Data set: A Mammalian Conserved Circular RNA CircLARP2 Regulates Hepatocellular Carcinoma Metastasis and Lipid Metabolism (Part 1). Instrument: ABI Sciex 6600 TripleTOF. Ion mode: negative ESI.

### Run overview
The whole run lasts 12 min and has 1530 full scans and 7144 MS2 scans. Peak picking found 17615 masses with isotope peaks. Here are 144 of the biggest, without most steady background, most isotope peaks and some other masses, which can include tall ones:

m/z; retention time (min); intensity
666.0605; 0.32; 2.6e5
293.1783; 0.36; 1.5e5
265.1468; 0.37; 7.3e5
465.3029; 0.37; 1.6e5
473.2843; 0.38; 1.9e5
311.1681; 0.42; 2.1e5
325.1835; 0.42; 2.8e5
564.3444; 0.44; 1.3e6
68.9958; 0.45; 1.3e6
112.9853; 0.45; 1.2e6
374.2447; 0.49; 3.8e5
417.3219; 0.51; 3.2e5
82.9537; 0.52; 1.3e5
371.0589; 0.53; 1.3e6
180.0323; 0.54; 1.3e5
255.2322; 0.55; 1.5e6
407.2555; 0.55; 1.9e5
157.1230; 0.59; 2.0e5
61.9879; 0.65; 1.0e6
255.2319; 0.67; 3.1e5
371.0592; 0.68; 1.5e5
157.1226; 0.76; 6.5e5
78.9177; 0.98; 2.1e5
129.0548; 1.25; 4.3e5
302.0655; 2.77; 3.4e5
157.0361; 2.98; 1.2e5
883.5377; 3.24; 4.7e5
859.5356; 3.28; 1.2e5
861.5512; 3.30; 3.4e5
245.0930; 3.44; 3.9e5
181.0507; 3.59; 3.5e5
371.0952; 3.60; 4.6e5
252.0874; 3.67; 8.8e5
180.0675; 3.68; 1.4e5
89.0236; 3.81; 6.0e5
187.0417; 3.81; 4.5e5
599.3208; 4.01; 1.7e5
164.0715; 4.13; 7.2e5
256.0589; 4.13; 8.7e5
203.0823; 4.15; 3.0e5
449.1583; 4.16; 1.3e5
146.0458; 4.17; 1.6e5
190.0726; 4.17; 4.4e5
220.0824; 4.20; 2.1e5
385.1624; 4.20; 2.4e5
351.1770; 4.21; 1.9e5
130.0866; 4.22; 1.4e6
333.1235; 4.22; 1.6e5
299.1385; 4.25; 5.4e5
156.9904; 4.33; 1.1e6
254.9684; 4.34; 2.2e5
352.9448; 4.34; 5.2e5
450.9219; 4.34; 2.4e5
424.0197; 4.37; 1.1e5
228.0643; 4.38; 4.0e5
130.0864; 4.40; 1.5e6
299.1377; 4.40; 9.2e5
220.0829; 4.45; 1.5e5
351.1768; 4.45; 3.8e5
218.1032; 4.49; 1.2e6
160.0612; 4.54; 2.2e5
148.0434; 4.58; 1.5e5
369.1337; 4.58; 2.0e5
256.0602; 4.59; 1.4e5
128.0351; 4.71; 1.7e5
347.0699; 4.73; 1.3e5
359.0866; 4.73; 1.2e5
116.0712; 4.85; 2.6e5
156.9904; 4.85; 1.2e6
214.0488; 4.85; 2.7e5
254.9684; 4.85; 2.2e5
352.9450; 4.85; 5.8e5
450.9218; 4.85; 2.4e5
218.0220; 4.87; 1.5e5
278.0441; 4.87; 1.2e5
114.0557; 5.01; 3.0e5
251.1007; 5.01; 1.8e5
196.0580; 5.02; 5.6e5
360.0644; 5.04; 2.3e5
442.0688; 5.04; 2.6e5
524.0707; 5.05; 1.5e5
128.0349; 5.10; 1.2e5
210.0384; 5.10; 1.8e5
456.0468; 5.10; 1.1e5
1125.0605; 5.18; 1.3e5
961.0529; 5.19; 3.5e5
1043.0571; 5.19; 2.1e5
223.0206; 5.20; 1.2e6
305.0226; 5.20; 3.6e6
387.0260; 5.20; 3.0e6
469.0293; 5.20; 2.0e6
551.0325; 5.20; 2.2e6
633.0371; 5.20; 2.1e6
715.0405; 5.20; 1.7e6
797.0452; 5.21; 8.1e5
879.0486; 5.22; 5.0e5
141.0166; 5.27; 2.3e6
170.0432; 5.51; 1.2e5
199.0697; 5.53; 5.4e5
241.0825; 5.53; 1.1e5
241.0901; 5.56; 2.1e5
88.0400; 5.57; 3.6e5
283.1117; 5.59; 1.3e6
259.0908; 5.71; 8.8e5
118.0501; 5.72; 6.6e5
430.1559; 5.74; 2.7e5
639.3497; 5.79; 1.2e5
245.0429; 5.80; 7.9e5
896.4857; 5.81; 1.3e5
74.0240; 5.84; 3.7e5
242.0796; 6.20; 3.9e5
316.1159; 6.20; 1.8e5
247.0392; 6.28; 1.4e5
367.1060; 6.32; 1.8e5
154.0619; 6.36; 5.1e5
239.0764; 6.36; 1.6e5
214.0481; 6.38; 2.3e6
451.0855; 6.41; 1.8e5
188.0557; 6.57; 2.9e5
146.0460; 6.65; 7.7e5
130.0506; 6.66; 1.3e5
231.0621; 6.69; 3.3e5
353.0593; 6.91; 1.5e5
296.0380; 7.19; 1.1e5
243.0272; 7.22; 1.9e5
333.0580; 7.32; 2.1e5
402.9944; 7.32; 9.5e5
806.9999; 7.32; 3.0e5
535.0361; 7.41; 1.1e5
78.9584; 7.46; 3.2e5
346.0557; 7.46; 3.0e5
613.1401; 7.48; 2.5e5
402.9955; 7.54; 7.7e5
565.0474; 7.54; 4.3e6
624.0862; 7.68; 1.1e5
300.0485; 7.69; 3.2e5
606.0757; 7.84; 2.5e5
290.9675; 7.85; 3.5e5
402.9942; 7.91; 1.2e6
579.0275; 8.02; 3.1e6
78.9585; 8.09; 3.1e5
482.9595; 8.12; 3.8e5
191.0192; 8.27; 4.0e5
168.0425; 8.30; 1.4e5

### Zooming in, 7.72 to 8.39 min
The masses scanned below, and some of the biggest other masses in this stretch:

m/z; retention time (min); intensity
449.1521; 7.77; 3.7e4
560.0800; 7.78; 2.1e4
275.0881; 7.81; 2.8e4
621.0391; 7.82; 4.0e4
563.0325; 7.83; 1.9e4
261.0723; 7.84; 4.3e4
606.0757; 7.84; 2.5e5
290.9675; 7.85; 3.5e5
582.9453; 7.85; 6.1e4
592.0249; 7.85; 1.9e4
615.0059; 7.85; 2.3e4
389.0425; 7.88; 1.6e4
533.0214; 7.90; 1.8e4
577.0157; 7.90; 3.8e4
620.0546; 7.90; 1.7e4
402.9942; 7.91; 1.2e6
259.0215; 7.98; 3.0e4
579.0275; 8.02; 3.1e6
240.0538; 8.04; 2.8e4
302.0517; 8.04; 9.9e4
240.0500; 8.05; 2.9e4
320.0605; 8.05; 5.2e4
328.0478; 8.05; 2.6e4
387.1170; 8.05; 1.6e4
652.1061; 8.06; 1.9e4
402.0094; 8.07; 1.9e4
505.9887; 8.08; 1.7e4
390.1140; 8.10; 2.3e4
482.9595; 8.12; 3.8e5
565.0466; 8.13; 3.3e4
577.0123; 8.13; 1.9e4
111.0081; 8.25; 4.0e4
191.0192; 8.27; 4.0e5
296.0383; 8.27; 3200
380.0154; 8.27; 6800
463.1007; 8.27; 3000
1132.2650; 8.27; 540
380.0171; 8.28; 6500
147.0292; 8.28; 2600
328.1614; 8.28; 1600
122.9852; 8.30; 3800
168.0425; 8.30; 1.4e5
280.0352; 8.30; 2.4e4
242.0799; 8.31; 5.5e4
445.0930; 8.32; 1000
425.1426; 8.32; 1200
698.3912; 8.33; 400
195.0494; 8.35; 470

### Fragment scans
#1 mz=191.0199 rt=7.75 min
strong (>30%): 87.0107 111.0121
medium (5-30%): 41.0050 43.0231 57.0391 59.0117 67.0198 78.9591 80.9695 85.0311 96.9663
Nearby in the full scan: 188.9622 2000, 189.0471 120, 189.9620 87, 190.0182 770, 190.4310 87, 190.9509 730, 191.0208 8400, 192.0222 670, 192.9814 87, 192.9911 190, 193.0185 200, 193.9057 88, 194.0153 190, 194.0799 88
Likely Citric acid, O=C(O)CC(O)(CC(=O)O)C(=O)O (C6H8O7, [M-H]-). Much of the strong signal is not assigned to this ion.

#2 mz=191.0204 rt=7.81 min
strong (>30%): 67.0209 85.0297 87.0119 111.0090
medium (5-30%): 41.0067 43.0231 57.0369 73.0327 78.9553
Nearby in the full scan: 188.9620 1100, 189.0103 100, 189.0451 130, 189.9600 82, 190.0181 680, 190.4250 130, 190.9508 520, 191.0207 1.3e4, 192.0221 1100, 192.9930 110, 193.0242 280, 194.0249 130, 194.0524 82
C6H8O7, seen as [M-H]-. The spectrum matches Citric acid, O=C(O)CC(O)(CC(=O)O)C(=O)O (MSI level 2).
Peaks: 85.0297 C4H5O2-; 111.0090 C5H3O3- (CH4O4 lost)

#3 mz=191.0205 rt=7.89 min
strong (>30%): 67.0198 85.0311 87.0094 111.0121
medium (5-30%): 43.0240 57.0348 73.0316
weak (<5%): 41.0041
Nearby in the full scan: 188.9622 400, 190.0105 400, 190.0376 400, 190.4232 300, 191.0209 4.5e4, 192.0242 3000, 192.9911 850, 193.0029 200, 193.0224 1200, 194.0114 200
C6H8O7, seen as [M-H]-. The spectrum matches Citric acid, O=C(O)CC(O)(CC(=O)O)C(=O)O (MSI level 2).
Peaks: 41.0041 C2HO-; 57.0348 C3H5O-; 67.0198 C4H3O-; 87.0094 C3H3O3-

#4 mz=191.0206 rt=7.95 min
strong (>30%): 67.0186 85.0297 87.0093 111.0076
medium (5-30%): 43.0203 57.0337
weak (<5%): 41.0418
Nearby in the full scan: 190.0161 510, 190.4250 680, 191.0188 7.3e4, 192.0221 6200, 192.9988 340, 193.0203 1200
[M-H]- of Citric acid (C6H8O7); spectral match. O=C(O)CC(O)(CC(=O)O)C(=O)O A positional isomer or stereoisomer could give the same spectrum.
Peaks: 57.0337 C3H5O-; 67.0186 C4H3O-; 85.0297 C4H5O2-; 87.0093 C3H3O3-; 111.0076 C5H3O3- (CH4O4 lost)

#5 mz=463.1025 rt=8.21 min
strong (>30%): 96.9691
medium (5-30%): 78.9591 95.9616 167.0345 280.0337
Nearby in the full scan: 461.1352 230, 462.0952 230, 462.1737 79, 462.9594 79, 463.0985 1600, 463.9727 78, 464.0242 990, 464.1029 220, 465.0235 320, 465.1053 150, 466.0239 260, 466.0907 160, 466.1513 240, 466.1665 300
No formula scored well. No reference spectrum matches.

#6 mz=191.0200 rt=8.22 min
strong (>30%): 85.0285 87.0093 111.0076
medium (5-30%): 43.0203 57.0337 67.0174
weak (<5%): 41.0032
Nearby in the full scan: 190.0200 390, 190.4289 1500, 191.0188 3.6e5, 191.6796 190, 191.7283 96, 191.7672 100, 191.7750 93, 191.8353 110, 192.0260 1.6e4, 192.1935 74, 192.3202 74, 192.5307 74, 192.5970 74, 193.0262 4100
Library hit: Citric acid; C6H8O7; [M-H]-; O=C(O)CC(O)(CC(=O)O)C(=O)O. Class: Carboxylic acids and derivatives.
Peaks: 41.0032 C2HO-; 57.0337 C3H5O-; 85.0285 C4H5O2-; 87.0093 C3H3O3-; 111.0076 C5H3O3- (CH4O4 lost)

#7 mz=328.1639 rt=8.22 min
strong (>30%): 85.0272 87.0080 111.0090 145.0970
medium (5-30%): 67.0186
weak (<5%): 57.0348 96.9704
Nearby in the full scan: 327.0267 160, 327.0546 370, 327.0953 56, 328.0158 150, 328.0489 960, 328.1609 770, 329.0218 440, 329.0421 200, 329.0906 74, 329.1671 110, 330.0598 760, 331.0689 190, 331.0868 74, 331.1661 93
Fragments with one fitting formula: 145.0970 C6H13N2O2-, 111.0090 C5H3O3-, 87.0080 C3H3O3-. No formula scored well. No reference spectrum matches. The spectrum may be mixed.

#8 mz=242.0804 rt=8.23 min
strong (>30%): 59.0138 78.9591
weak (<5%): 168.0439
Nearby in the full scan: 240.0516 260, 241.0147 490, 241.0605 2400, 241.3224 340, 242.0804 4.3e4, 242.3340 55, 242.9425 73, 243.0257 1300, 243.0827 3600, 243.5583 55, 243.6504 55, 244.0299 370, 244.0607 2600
Composition C7H17NO6P-; not identified further.
Chance of each structure for C7H18NO6P [M-H]-: CN(C)CCOP(=O)(O)OCC(O)CO, p=0.10; other, p=0.90
Peaks: 59.0138 C2H3O2-; 78.9591 O3P-; 168.0439 C4H11NO4P- (C3H6O2 lost)

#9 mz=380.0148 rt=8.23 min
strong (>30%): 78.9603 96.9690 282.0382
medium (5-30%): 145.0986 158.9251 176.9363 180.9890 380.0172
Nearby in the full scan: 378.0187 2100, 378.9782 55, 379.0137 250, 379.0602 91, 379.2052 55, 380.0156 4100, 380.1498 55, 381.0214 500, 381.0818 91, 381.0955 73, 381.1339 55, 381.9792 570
Composition C8H16NO12P2-; not identified further.
Peaks: 96.9690 H2O4P-; 282.0382 C8H13NO8P- (H3PO4 lost); 380.0172 C8H16NO12P2- precursor

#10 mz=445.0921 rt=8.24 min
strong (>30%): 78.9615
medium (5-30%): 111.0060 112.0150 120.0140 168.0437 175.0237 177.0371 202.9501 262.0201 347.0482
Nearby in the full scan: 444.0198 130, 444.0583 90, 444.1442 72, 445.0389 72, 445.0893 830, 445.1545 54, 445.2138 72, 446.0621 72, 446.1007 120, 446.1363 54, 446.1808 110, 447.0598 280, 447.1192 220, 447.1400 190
Reads as inorganic or metal-containing ion. A better scan would help confirm this.

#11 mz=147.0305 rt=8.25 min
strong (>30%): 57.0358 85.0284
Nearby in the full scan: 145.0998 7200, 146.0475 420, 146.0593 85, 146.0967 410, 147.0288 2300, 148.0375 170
Composition C5H7O5-; not identified further. A better scan would help confirm this.
Peaks: 57.0358 C3H5O- (C2H2O4 lost); 85.0284 C4H5O2- (CH2O3 lost)

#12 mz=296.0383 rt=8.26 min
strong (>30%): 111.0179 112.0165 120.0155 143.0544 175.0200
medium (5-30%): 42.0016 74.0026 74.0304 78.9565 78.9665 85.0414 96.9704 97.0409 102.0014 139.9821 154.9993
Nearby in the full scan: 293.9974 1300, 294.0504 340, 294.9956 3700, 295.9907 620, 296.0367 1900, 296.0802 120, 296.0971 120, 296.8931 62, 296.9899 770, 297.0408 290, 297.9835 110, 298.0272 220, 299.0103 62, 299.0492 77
Composition C8H14N3O5S2-; not identified further. Class: Carboxylic acids and derivatives. A better scan would help confirm this.
Peaks: 85.0414 C3H5N2O-; 97.0409 C4H5N2O-; 102.0014 C3H4NOS-; 112.0165 C5H4O3-•; 143.0544 C7H11OS-

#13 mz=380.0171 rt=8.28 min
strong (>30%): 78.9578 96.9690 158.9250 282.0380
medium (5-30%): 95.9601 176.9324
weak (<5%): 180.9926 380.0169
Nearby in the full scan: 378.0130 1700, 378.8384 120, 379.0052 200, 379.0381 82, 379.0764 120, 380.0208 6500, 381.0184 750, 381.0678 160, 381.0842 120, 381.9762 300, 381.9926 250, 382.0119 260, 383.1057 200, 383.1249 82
Composition C8H16NO12P2-; not identified further. Class: Organooxygen compounds.
Peaks: 78.9578 O3P-; 96.9690 H2O4P-; 282.0380 C8H13NO8P- (H3PO4 lost); 380.0169 C8H16NO12P2- precursor

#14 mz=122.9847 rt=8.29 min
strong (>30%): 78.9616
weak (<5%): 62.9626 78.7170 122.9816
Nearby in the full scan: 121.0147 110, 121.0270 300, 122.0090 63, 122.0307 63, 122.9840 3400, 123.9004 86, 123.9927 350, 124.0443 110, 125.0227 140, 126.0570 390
Tentative composition C2H4O4P-. A better scan would help confirm this. Much of the strong signal is not assigned to this ion.

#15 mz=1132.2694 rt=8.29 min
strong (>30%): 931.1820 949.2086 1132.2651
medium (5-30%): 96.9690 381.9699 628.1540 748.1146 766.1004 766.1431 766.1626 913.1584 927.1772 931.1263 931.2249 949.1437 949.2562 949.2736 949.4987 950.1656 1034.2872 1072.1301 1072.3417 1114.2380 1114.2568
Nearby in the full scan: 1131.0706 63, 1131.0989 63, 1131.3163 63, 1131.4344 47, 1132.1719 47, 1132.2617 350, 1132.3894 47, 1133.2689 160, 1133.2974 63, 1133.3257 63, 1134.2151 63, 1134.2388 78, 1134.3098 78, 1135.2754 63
Mass differences fit H2O to 1114.2568, H3PO4 to 1034.2872. No formula scored well. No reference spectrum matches.

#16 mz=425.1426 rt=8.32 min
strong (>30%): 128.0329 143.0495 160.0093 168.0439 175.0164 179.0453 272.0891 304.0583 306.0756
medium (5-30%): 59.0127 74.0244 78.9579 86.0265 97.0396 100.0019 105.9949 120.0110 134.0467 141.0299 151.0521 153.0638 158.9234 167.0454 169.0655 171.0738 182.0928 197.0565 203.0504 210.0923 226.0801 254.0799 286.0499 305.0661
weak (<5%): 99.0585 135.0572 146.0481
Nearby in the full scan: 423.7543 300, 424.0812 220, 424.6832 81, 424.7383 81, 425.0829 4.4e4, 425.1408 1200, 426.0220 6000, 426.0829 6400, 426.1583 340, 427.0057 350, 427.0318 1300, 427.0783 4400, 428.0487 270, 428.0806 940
Fragments with one fitting formula: 141.0299 C5H5N2O3-, 74.0244 C2H4NO2-, 59.0127 C2H3O2-. Possible markers: 74.0244 (glycinate). No formula scored well. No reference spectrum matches. The spectrum may be mixed.

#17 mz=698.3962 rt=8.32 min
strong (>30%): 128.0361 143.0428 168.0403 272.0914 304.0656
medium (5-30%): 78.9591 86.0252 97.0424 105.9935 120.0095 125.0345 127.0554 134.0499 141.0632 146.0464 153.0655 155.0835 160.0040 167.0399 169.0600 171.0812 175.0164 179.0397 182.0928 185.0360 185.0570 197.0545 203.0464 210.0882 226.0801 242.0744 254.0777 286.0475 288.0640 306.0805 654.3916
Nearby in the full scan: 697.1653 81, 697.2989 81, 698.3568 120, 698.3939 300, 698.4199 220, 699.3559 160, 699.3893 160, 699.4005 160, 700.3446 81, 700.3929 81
Fragments with one fitting formula: 168.0403 C6H6N3O3-, 127.0554 C10H7-, 86.0252 C3H4NO2-. No formula scored well. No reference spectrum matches. The spectrum may be mixed.

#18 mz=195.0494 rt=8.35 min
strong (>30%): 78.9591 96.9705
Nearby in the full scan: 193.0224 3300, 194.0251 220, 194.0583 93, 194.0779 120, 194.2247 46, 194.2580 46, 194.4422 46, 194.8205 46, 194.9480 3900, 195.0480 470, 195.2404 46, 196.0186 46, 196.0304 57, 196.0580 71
Tentative composition C6H11O7-. A better scan would help confirm this. Much of the strong signal is not assigned to this ion. The spectrum may be mixed.

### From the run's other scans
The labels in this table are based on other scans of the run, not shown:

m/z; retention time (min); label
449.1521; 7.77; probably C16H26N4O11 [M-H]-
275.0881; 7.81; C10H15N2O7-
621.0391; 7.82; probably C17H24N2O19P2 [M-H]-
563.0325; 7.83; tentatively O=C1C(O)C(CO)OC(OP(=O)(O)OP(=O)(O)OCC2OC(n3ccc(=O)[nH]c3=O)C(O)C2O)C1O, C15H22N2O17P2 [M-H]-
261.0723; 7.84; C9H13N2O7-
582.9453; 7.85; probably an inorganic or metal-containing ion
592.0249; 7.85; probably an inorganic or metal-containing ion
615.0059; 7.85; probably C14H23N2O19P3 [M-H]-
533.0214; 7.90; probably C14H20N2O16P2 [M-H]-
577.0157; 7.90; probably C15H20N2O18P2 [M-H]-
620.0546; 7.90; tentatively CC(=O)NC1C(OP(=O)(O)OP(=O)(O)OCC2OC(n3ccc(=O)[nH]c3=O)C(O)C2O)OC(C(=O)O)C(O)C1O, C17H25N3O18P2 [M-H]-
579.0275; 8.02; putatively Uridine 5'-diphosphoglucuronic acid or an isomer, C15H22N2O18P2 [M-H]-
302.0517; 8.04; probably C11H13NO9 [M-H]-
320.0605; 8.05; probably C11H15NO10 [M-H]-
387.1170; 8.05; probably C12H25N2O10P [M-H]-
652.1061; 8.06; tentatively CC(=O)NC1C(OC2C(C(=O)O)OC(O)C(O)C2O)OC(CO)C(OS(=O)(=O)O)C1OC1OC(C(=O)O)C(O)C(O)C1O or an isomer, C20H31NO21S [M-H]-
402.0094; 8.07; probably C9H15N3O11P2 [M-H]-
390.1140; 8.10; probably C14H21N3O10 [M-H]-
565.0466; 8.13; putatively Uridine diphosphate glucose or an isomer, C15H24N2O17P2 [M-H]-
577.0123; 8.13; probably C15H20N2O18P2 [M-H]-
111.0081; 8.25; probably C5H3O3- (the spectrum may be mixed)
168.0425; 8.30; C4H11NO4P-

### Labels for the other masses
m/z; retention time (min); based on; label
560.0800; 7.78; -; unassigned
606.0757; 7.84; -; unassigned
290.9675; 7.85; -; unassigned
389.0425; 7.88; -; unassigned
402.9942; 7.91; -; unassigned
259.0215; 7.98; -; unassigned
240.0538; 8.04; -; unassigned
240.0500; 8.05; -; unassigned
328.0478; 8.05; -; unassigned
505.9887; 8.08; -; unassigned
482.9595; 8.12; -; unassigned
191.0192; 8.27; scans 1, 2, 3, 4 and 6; likely Citric acid, C6H8O7 [M-H]- (the spectrum may be mixed)
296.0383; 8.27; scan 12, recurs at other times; probably C8H14N3O5S2- (perhaps background, or a peak's tail)
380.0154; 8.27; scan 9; C8H16NO12P2-
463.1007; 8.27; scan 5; unassigned
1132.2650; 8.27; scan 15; unassigned
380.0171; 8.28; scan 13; C8H16NO12P2-
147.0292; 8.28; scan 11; probably C5H7O5-
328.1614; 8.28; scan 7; unassigned
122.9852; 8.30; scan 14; tentatively C2H4O4P- (the spectrum may be mixed)
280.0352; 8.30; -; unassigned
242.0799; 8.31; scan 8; C7H17NO6P-
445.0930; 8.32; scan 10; probably an inorganic or metal-containing ion
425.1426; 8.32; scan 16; unassigned
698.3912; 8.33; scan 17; unassigned
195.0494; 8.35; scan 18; tentatively C6H11O7- (the spectrum may be mixed)